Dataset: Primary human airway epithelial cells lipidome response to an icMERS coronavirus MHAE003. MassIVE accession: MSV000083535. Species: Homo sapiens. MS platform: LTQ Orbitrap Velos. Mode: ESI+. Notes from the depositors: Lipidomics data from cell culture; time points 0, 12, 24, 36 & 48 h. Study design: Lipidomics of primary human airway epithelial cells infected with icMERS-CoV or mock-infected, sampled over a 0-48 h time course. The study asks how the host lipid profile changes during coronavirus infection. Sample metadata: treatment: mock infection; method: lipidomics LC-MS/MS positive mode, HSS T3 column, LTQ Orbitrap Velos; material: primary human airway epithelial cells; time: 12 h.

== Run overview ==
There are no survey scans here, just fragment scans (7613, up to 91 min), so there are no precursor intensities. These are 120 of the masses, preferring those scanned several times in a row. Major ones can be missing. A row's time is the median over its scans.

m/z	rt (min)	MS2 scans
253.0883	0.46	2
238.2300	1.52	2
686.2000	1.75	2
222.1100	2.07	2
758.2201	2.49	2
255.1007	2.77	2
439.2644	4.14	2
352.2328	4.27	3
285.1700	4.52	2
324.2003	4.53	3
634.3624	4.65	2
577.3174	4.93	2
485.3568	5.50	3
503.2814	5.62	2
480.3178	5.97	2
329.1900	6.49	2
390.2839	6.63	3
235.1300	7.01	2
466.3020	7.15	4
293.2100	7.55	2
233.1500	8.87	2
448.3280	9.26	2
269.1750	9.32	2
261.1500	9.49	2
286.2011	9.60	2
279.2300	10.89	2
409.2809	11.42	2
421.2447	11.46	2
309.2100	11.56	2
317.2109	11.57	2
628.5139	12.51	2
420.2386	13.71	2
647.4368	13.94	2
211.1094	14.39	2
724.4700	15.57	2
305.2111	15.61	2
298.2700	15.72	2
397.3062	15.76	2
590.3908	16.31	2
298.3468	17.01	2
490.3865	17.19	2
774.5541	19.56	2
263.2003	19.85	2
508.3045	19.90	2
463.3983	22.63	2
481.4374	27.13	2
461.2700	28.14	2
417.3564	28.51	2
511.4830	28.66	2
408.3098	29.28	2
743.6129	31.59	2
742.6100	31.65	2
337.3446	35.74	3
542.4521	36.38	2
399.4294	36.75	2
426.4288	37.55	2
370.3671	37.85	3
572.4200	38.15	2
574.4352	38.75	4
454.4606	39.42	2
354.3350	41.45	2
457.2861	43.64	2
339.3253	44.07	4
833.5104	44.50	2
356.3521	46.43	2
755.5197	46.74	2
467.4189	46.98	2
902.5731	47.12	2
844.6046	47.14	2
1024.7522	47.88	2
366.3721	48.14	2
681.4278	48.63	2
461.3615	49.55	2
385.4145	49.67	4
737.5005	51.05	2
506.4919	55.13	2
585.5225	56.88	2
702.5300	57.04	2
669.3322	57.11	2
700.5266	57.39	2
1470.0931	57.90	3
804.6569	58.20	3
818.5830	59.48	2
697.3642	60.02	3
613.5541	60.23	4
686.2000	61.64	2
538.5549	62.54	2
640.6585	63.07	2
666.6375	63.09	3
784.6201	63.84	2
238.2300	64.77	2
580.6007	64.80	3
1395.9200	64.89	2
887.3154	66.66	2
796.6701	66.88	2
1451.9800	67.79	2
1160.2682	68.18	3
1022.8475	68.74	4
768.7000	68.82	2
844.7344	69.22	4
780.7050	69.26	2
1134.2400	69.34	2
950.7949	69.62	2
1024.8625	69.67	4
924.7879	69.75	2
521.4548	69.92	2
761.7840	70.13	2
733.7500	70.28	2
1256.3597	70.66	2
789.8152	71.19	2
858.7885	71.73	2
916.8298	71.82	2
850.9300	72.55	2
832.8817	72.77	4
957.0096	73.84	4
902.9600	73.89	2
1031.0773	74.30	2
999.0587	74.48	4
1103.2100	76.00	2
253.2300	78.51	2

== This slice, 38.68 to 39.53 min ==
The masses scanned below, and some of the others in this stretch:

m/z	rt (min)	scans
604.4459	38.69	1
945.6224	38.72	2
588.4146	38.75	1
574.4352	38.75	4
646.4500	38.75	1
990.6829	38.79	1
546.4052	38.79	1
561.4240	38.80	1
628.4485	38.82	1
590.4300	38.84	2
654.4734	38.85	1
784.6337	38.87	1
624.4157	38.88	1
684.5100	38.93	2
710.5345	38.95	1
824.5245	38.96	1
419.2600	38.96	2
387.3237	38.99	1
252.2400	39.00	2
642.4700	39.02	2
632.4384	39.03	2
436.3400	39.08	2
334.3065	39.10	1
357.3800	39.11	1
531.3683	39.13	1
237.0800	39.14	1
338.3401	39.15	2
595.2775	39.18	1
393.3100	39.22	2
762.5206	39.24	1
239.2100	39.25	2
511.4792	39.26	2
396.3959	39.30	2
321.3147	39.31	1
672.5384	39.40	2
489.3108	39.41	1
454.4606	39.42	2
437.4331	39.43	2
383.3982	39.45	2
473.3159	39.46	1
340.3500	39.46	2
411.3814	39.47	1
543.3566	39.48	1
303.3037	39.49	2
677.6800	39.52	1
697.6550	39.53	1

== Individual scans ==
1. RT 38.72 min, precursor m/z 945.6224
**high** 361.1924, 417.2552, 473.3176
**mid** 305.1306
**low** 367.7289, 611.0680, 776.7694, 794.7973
Best ion formula, uncertain: C58H91O6P2+. Estimated probability 0.65.
Structure candidates for C29H45O3P [2M+H]+, most likely first: bis(2,4-ditert-butylphenyl) methyl phosphite, COP(Oc1ccc(C(C)(C)C)cc1C(C)(C)C)Oc1ccc(C(C)(C)C)cc1C(C)(C)C 0.29 | CC(C)(C)c1ccc(OP(C)(=O)Oc2ccc(C(C)(C)C)cc2C(C)(C)C)c(C(C)(C)C)c1 0.11 | none of these 0.60

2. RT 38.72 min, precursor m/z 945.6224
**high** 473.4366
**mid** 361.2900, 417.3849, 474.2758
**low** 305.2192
Best ion formula, uncertain: C58H91O6P2+. This ion alone may not settle the call. Estimated probability 0.63.
Peak formulas, by exact mass: 361.2900 = C27H37+

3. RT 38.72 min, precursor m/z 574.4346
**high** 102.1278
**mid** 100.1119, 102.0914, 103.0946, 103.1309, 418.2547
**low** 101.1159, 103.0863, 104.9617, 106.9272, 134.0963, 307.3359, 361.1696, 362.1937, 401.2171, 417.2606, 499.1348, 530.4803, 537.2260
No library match. Formula: undetermined. By mass alone: 102.1278 C6H16N+, 100.1119 C6H14N+.

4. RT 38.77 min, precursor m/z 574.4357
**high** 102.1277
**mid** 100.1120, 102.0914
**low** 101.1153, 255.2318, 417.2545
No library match. Formula: undetermined. By mass alone: 102.1277 C6H16N+, 100.1120 C6H14N+.

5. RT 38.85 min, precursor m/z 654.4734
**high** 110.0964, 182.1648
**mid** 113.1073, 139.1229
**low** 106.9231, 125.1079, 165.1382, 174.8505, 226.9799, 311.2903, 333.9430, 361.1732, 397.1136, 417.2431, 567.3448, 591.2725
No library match. Formula: undetermined. By mass alone: 139.1229 C8H15N2+, 113.1073 C6H13N2+, 110.0964 C7H12N+.

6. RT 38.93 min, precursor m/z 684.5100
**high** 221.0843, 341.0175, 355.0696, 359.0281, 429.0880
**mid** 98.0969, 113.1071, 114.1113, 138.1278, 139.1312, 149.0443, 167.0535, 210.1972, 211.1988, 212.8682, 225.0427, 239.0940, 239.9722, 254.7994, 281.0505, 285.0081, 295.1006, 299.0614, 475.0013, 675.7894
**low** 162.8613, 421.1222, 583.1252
Likely siloxane background ion. Estimated probability 0.95.

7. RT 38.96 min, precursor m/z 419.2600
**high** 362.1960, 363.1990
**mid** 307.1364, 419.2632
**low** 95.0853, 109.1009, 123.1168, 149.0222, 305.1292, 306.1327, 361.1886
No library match. Tentative formulas, best first: C21H39O8+ 0.19. Neutral losses: C4H8 to 363.1990.

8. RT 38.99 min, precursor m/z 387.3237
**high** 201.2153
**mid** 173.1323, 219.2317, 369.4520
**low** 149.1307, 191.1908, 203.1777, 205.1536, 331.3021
Best ion formula, uncertain: C24H44NaO2+. This ion alone may not settle the call.

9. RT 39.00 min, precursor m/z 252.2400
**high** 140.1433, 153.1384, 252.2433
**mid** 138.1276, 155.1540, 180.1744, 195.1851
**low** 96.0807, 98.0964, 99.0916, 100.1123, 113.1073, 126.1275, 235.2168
Ion C15H30N3+, likely [M+H]+ of C15H29N3; structure open. Estimated probability 0.76.
Peak formulas, by exact mass: 98.0964 = C6H12N+ (C9H18N2 lost) | 138.1276 = C9H16N+ (C6H14N2 lost) | 140.1433 = C9H18N+ (C6H12N2 lost) | 153.1384 = C9H17N2+ (C6H13N lost) | 155.1540 = C9H19N2+ (C6H11N lost) | 180.1744 = C12H22N+ (C3H8N2 lost) | 195.1851 = C12H23N2+ (C3H7N lost) | 252.2433 = C15H30N3+ (precursor)

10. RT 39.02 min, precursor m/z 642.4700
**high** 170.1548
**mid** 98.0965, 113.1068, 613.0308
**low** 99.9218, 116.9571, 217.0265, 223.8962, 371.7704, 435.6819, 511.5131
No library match. Formula: undetermined. By mass alone: 170.1548 C10H20NO+, 113.1068 C6H13N2+, 98.0965 C6H12N+.

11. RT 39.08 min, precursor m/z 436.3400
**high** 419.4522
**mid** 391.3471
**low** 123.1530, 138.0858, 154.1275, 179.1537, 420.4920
Best ion formula, uncertain: C26H46NO4+. Much of the strong signal is not assigned to this ion.

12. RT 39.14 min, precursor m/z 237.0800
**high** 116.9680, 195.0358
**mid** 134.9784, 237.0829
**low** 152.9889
Likely inorganic or metal-containing ion. Estimated probability 0.93.

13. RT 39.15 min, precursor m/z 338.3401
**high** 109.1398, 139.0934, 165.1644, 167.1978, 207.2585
Best ion formula, uncertain: C22H44NO+. Much of the strong signal is not assigned to this ion.

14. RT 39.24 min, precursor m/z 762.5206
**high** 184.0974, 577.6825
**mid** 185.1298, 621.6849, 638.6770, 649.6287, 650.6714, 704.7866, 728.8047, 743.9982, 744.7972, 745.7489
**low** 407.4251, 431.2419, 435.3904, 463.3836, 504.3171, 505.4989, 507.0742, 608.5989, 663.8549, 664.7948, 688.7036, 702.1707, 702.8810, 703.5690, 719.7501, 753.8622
Best ion formula, uncertain: C40H77NO10P+. This scan alone may not settle the call. Much of the strong signal is not assigned to this ion.

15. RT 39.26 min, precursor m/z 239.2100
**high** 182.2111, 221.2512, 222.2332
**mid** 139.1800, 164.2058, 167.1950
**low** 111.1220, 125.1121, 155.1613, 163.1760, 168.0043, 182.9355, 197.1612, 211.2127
Ion formula C14H27N2O+; adduct and structure open. This scan alone may not settle the call. Much of the strong signal is not assigned to this ion.

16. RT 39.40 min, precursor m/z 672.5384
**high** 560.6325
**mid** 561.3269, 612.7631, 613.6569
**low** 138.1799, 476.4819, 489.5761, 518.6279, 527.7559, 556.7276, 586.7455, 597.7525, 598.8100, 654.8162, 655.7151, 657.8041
Likely inorganic or metal-containing ion. This scan alone may not settle the call. Estimated probability 0.77.

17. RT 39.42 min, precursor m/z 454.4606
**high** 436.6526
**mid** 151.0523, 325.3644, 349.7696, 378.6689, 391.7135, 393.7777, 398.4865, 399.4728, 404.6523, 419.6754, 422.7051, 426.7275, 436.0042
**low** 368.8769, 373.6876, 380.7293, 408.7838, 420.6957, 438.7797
Ion formula C29H60NO2+; adduct and structure open. This scan alone may not settle the call. Much of the strong signal is not assigned to this ion.

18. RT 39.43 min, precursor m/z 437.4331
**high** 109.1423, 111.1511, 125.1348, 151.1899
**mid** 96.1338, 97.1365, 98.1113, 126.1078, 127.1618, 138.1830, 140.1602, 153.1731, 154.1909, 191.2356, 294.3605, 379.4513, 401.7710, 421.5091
Best ion formula, uncertain: C29H57O2+. This scan alone may not settle the call. Much of the strong signal is not assigned to this ion.

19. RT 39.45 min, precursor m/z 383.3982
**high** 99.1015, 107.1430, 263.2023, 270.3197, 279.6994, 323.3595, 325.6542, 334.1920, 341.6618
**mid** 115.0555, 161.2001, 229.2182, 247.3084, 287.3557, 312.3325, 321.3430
Ion formula C24H51N2O+; adduct and structure open. This scan alone may not settle the call.

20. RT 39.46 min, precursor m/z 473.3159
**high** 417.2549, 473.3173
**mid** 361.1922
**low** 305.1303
Ion C29H46O3P+, likely [M+H]+ of C29H45O3P; structure open. Estimated probability 0.70.
Peak formulas, by exact mass: 361.1922 = C21H30O3P+ (C8H16 lost) | 417.2549 = C25H38O3P+ (C4H8 lost) | 473.3173 = C29H46O3P+ (precursor)

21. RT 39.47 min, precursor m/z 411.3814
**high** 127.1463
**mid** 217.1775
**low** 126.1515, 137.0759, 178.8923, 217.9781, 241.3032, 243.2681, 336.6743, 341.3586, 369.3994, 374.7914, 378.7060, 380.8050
Best ion formula, uncertain: C26H51O3+. This scan alone may not settle the call. Much of the strong signal is not assigned to this ion.

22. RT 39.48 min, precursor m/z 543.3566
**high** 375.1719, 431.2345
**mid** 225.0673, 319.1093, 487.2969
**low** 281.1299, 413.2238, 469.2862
Ion C33H52O4P+, likely [M+H]+ of C33H51O4P; structure open. Estimated probability 0.90.
Structure candidates for C33H51O4P [M+H]+, most likely first: CCC(C)OP1(=O)Oc2c(cc(C(C)(C)C)cc2C(C)(C)C)Cc2cc(C(C)(C)C)cc(C(C)(C)C)c2O1 0.14 | none of these 0.86
Peak formulas, by exact mass: 225.0673 = C11H14O3P+ | 319.1093 = C17H20O4P+ | 375.1719 = C21H28O4P+ (C12H24 lost) | 413.2238 = C25H34O3P+ (C8H18O lost) | 431.2345 = C25H36O4P+ (C8H16 lost) | 469.2862 = C29H42O3P+ (C4H10O lost) | 487.2969 = C29H44O4P+ (C4H8 lost)

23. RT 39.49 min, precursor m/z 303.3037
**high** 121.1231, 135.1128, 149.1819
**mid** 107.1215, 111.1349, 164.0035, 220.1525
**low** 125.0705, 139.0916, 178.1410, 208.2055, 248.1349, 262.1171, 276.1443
Ion formula C22H39+; adduct and structure open. This scan alone may not settle the call. Much of the strong signal is not assigned to this ion.

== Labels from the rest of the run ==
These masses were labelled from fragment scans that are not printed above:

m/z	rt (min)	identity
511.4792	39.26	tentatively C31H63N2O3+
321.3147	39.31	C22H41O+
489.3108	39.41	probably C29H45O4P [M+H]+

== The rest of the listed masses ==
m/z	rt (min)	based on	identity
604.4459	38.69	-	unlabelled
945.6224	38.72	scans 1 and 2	tentatively C58H91O6P2+
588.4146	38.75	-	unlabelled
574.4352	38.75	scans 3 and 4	unlabelled
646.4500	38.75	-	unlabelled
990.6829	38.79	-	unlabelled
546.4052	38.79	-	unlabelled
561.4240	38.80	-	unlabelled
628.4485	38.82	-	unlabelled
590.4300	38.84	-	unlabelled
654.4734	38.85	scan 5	unlabelled
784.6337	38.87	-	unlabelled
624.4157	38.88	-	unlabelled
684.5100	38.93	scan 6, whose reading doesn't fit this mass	unlabelled
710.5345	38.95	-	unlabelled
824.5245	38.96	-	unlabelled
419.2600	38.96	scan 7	unlabelled
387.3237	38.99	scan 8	tentatively C24H44NaO2+
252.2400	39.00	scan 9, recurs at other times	probably C15H29N3 [M+H]+ (perhaps background, or a peak's tail)
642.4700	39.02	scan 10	unlabelled
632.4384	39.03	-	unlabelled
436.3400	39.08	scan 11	tentatively C26H46NO4+ (the spectrum may be mixed)
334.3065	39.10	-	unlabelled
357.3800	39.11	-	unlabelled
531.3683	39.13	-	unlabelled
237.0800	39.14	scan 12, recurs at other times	probably an inorganic or metal-containing ion (perhaps background, or a peak's tail)
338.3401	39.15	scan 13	tentatively C22H44NO+ (the spectrum may be mixed)
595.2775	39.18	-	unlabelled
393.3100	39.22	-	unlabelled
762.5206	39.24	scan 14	tentatively C40H77NO10P+ (the spectrum may be mixed)
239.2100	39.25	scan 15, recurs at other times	probably C14H27N2O+ (the spectrum may be mixed) (perhaps background, or a peak's tail)
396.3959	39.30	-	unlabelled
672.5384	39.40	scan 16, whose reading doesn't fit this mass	unlabelled
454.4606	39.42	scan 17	probably C29H60NO2+ (the spectrum may be mixed)
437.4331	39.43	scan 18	tentatively C29H57O2+ (the spectrum may be mixed)
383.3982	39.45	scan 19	probably C24H51N2O+
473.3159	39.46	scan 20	probably C29H45O3P [M+H]+
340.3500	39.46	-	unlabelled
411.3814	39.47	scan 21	tentatively C26H51O3+ (the spectrum may be mixed)
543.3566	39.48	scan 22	probably C33H51O4P [M+H]+
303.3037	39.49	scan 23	probably C22H39+ (the spectrum may be mixed)
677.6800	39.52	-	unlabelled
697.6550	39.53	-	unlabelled